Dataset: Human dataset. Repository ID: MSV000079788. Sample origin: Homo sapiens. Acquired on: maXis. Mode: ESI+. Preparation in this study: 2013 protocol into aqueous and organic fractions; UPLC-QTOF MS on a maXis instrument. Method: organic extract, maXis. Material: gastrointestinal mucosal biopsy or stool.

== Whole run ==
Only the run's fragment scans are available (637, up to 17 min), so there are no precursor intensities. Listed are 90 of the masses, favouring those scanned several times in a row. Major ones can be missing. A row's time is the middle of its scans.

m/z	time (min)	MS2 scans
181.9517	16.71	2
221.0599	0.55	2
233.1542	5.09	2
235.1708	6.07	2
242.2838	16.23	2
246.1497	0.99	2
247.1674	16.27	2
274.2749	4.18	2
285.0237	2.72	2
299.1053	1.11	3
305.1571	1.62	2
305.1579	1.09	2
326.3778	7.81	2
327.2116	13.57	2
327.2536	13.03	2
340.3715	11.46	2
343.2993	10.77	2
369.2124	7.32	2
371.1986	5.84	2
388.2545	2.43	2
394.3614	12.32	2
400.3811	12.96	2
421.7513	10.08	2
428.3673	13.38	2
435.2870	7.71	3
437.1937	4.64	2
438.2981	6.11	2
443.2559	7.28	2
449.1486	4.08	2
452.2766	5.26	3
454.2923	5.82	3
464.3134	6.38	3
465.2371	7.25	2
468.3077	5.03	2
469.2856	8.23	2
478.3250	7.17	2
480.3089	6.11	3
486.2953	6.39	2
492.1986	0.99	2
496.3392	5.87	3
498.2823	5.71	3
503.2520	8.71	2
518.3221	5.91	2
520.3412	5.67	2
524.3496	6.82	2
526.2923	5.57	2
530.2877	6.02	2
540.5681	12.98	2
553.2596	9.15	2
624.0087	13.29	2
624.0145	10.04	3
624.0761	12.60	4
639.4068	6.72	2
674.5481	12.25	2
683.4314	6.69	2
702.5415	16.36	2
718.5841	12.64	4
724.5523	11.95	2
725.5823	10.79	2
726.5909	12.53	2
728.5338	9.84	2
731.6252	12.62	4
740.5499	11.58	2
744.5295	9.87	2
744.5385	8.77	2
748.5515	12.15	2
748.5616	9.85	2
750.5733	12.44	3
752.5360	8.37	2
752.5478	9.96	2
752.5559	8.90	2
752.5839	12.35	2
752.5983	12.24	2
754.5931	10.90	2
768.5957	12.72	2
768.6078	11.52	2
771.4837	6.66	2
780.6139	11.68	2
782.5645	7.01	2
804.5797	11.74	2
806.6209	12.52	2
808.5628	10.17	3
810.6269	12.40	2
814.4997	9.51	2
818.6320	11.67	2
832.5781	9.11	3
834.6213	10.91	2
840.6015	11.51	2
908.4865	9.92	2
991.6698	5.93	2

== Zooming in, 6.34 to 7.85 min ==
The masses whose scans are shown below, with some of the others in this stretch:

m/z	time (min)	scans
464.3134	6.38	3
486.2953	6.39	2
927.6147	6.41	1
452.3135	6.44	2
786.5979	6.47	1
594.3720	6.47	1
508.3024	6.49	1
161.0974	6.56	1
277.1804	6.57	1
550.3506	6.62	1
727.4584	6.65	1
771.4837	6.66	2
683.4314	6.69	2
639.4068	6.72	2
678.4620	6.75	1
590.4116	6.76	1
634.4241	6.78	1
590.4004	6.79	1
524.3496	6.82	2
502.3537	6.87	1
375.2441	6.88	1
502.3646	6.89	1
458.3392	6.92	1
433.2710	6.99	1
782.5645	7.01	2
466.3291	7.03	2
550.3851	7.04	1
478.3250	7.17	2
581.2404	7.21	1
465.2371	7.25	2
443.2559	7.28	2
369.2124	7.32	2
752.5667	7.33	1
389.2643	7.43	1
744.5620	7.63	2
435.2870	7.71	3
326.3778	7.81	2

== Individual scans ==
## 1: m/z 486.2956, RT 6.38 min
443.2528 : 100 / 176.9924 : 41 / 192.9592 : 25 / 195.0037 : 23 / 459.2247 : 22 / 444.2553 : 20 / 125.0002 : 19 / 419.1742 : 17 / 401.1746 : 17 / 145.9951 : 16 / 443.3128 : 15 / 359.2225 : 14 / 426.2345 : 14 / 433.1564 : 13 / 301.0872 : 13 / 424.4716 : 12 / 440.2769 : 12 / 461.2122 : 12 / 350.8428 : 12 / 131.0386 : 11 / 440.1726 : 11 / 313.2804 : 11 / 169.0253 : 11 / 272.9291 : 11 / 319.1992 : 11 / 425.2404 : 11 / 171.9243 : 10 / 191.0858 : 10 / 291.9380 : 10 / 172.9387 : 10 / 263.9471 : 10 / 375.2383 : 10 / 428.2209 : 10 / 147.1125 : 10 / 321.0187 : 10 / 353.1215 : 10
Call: Tentative composition C23H46NNaO6P+.

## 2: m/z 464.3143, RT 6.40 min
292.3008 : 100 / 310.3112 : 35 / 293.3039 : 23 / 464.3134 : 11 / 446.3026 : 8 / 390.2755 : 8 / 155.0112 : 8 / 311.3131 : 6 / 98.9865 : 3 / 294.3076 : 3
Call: Lipid LPE O-18:2 (C23H46NO6P, [M+H]+), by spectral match.
Annotated peaks: 464.3134 C23H47NO6P+ (precursor); 446.3026 C23H45NO5P+; 390.2755 C20H41NO4P+; 310.3112 C20H40NO+; 292.3008 C20H38N+

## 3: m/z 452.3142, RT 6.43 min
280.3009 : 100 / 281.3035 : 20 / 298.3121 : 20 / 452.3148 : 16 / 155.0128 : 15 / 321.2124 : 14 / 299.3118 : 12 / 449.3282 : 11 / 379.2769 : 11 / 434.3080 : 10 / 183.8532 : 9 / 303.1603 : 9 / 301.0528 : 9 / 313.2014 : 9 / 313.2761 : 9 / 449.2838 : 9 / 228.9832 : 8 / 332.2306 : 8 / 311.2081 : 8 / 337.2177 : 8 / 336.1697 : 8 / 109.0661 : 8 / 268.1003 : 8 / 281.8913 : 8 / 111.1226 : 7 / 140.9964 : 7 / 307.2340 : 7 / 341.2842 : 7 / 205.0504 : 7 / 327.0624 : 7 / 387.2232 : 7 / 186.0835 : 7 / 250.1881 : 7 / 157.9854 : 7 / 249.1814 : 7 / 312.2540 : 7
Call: C22H47NO6P+; most likely C22H46NO6P as [M+H]+. No structure assigned. Likely class: Glycerophospholipids. A better scan would help confirm this.
Annotated peaks: 452.3148 C22H47NO6P+ (precursor); 312.2540 C18H34NO3+; 298.3121 C19H40NO+; 280.3009 C19H38N+; 157.9854 CH5NO6P+

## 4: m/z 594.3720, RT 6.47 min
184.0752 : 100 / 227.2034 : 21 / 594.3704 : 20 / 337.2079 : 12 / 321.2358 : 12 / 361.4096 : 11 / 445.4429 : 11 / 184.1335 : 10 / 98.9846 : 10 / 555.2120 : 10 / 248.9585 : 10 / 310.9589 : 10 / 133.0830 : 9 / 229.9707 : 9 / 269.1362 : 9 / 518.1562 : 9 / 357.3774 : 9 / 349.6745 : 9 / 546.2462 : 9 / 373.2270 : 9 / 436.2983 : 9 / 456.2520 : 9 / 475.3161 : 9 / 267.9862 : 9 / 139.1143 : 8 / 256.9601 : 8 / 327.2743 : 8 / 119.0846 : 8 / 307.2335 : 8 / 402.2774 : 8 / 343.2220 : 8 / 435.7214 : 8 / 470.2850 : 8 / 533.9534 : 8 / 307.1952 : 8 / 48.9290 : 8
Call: Probably PC 21:1;O, C29H56NO9P, as [M+H]+. A better scan would help confirm this.
Annotated peaks: 594.3704 C29H57NO9P+ (precursor); 475.3161 C25H48O6P+; 470.2850 C21H45NO8P+; 402.2774 C21H41NO4P+; 343.2220 C15H36O6P+; 269.1362 C14H21O5+; 229.9707 C3H5NO9P+; 184.1335 C10H18NO2+; 184.0752 C12H10NO+; 119.0846 C9H11+; 98.9846 H4O4P+

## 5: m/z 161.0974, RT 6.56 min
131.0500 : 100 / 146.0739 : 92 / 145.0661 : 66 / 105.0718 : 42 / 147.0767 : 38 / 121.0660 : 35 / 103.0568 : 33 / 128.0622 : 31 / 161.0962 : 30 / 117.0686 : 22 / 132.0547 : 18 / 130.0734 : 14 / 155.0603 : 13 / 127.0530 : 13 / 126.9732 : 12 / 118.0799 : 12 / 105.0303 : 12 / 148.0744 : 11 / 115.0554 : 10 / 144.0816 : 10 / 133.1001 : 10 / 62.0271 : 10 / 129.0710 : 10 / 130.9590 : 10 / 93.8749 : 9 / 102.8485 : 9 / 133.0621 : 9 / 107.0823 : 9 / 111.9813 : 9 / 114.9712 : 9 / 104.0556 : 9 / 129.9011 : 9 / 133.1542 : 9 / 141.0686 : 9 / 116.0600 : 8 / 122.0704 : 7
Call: Losses from the precursor: C2H6O to 115.0554.

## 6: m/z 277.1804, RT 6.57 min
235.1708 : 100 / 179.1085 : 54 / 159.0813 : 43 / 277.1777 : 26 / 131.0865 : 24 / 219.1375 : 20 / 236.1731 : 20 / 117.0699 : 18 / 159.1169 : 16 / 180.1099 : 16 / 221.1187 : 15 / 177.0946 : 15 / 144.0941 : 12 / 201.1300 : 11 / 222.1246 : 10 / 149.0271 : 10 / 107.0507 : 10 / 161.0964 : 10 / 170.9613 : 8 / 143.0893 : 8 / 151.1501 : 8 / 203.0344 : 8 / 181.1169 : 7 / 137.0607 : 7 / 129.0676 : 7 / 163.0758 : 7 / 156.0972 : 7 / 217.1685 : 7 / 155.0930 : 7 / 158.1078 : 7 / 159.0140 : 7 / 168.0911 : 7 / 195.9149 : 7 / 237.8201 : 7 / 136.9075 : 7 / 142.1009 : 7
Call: Tentative composition C17H25O3+.

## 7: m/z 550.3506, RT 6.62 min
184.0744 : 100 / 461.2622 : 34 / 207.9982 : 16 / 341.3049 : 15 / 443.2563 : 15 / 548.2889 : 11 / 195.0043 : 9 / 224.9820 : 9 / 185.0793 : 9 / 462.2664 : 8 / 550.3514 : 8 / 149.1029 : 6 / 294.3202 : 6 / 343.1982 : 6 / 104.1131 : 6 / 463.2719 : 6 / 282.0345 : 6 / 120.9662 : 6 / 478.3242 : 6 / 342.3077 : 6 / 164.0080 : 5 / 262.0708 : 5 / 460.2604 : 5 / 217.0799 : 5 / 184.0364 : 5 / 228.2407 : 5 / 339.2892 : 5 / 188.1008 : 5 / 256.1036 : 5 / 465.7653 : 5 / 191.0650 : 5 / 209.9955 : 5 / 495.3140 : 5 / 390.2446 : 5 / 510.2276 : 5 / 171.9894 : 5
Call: Tentatively the lipid PC 19:1 (C27H52NO8P, [M+H]+).
Annotated peaks: 550.3514 C27H53NO8P+ (precursor); 478.3242 C24H49NO6P+; 461.2622 C23H42O7P+; 341.3049 C21H41O3+; 339.2892 C21H39O3+; 209.9955 C8H5NO4P+; 207.9982 C5H7NO6P+; 195.0043 C5H8O6P+; 184.0364 C4H11NO5P+

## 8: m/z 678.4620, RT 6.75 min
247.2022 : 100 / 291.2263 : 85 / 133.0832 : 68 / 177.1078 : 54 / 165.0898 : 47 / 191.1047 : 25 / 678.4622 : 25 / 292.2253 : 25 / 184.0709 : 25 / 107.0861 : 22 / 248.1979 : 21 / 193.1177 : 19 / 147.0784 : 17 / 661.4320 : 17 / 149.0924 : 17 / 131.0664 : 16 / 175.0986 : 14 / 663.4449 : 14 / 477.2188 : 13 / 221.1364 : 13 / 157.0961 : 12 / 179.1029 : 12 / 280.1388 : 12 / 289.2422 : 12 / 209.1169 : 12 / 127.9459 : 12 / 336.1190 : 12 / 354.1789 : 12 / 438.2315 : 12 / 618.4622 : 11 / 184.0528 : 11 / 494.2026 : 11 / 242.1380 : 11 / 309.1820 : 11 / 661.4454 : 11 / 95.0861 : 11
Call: Losses from the precursor: NH3 to 661.4320. Small ions: 107.0861 C8H11+, 95.0861 C7H11+.

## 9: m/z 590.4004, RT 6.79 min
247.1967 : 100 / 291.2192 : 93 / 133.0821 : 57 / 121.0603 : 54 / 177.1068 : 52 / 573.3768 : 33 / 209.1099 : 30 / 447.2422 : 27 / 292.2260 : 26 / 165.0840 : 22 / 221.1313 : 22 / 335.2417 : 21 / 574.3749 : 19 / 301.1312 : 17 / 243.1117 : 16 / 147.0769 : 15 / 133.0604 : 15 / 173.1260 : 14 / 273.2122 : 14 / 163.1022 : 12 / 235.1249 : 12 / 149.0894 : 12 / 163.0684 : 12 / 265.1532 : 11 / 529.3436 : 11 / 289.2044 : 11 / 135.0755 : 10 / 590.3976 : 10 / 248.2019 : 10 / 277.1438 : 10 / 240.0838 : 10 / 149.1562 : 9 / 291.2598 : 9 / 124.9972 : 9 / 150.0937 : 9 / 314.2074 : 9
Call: Losses from the precursor: NH3 to 573.3768.

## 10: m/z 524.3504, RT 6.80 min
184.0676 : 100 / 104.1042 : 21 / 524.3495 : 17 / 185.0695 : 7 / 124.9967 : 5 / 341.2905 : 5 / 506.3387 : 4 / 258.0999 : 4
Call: Tentative composition C27H51NNaO7+. This ion alone may not settle the call. Much of the strong signal is not assigned to this ion.

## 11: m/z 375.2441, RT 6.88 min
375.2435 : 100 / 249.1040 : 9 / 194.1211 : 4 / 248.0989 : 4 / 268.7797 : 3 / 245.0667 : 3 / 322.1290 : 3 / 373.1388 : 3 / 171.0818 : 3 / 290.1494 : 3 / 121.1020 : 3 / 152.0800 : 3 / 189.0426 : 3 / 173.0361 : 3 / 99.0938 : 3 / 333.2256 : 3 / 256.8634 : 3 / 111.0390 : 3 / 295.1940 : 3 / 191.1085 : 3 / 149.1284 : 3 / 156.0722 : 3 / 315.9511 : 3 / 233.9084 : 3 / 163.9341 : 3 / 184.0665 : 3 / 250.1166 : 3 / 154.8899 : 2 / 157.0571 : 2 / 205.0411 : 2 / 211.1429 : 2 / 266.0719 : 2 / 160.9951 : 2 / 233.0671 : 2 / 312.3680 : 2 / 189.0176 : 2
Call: Small ions: 121.1020 C9H13+.

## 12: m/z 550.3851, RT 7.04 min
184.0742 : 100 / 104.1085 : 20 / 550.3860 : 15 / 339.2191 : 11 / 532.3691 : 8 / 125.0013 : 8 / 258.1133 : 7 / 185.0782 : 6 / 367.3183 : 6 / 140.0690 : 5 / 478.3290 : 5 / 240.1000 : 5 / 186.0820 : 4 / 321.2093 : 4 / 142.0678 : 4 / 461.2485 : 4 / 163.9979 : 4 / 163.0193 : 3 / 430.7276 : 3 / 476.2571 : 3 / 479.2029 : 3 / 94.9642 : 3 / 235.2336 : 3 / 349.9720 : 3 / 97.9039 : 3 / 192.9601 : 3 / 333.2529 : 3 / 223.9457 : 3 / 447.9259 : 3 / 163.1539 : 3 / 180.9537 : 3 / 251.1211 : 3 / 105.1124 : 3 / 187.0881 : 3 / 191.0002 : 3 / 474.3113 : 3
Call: Tentatively the lipid LPC 20:1 (C28H56NO7P, [M+H]+).
Annotated peaks: 550.3860 C28H57NO7P+ (precursor); 478.3290 C24H49NO6P+; 367.3183 C23H43O3+; 140.0690 C7H10NO2+

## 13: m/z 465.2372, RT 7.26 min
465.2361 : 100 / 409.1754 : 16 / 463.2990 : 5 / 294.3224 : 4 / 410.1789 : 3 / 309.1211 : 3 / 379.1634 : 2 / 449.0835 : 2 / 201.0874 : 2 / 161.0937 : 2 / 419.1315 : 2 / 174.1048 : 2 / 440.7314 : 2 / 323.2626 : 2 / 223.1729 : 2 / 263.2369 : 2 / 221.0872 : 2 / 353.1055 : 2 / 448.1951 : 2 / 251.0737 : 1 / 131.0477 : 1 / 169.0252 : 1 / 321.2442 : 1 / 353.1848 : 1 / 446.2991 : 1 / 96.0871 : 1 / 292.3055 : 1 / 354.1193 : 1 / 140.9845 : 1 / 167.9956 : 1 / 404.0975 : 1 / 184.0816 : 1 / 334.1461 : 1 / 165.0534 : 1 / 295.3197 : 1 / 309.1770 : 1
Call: Tentative composition C25H34N2NaO5+. This ion alone may not settle the call.
Annotated peaks: 465.2361 C25H34N2NaO5+ (precursor); 409.1754 C21H26N2NaO5+; 309.1770 C14H26N2NaO4+; 263.2369 C18H31O+; 221.0872 C9H14N2NaO3+; 165.0534 C9H9O3+; 161.0937 C9H14NaO+

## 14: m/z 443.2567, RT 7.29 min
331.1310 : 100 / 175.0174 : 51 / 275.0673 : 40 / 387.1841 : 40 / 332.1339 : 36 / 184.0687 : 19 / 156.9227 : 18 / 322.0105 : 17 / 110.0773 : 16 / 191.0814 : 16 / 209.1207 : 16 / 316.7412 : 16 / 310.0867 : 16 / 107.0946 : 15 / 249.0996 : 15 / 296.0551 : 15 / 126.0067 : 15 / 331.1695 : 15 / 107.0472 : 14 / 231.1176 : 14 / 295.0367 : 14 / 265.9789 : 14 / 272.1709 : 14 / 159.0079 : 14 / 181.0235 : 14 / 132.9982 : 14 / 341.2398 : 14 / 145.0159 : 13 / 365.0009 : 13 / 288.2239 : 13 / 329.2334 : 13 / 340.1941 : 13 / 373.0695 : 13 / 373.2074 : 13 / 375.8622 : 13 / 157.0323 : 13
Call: Tentative composition C25H35N2O5+. A better scan would help confirm this.

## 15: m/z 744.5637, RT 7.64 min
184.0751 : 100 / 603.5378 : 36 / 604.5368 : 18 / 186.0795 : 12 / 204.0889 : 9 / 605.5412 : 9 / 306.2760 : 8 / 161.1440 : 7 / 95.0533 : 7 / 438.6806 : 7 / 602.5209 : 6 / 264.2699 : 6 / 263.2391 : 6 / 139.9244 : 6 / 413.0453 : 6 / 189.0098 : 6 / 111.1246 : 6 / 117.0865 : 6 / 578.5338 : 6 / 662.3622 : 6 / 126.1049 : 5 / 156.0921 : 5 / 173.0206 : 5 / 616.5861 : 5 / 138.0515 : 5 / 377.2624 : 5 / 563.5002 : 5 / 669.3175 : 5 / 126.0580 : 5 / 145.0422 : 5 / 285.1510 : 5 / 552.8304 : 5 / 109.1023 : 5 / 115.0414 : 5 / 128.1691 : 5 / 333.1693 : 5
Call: Tentative composition C40H79N3O7P+.
Annotated peaks: 578.5338 C32H73N3O3P+; 264.2699 C18H34N+; 184.0751 C12H10NO+; 173.0206 C3H10O6P+

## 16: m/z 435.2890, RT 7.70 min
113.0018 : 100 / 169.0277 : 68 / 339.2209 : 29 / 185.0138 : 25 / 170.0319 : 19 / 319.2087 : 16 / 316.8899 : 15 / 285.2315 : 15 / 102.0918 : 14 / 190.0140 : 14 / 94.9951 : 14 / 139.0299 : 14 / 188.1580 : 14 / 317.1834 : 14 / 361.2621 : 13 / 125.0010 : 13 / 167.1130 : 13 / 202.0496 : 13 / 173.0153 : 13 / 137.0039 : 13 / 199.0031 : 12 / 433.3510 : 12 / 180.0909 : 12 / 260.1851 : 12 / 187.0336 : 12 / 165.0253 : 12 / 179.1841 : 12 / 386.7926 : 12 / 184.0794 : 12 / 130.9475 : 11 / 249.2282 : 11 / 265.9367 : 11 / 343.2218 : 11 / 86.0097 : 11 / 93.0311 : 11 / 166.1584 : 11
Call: Tentative composition C22H44O6P+. A better scan would help confirm this. Much of the strong signal is not assigned to this ion.

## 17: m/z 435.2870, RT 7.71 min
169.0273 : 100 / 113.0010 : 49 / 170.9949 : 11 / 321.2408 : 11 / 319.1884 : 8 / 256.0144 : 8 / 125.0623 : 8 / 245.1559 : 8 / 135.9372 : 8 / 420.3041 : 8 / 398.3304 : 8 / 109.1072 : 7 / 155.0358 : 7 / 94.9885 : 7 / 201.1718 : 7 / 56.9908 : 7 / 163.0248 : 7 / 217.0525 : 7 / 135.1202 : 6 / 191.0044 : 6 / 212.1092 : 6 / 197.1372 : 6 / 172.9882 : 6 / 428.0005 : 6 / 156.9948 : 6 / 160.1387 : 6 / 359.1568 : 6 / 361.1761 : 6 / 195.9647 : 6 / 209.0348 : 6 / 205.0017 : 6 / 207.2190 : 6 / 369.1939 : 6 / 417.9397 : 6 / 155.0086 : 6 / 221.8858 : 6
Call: Tentative composition C22H44O6P+. A better scan would help confirm this.

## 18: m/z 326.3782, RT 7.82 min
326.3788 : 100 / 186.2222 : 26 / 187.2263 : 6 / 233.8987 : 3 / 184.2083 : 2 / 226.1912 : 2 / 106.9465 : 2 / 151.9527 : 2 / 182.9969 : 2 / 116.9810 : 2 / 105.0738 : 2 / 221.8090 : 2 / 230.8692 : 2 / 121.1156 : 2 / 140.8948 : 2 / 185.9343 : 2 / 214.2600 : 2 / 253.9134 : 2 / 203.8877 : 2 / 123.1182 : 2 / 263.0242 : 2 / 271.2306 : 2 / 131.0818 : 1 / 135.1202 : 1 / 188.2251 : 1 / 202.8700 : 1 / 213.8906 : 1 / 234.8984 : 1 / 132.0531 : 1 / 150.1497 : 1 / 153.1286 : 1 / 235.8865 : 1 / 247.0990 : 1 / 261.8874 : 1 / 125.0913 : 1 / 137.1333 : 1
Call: Tentatively Didecyl-dimethylammonium, CCCCCCCCCC[N+](C)(C)CCCCCCCCCC or a related isomer (C22H48N, [M]+). Likely class: Organonitrogen compounds.
Annotated peaks: 326.3788 C22H48N+ (precursor); 186.2222 C12H28N+

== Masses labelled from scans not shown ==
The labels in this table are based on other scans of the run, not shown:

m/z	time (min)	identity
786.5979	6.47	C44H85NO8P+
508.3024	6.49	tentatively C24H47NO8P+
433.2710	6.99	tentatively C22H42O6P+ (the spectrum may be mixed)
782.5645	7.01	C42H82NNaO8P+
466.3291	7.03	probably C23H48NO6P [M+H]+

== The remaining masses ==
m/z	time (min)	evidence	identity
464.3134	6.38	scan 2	putatively LPE O-18:2, C23H46NO6P [M+H]+
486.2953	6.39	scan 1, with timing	probably [M+Na]+ of the molecule that gives 464.3134 (putatively LPE O-18:2)
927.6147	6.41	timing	probably [2M+H]+ of the molecule that gives 464.3134 (putatively LPE O-18:2)
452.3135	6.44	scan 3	probably C22H46NO6P [M+H]+
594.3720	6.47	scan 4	likely PC 21:1;O, C29H56NO9P [M+H]+
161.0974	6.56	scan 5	unknown
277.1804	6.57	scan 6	tentatively C17H25O3+
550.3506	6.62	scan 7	tentatively PC 19:1, C27H52NO8P [M+H]+
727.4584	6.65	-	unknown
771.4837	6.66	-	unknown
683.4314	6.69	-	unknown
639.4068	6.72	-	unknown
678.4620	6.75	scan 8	unknown
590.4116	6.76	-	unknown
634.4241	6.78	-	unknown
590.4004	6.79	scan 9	unknown
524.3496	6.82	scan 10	tentatively C27H51NNaO7+ (the spectrum may be mixed)
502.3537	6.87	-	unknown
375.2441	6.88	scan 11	unknown
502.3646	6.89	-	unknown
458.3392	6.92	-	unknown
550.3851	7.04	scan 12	tentatively LPC 20:1, C28H56NO7P [M+H]+
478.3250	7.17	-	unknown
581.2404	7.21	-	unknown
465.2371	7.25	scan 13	tentatively C25H34N2NaO5+
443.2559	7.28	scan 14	tentatively C25H35N2O5+
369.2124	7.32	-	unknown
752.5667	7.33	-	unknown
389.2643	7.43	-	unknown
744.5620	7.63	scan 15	tentatively C40H79N3O7P+
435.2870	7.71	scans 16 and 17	tentatively C22H44O6P+ (the spectrum may be mixed)
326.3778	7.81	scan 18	tentatively Didecyl-dimethylammonium or an isomer, C22H48N [M]+, usually a lab contaminant

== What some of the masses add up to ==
- At 6.38 min, 3 masses probably come from one molecule, putatively LPE O-18:2 (C23H46NO6P): 464.3134 [M+H]+, 486.2953 [M+Na]+ and 927.6147 [2M+H]+.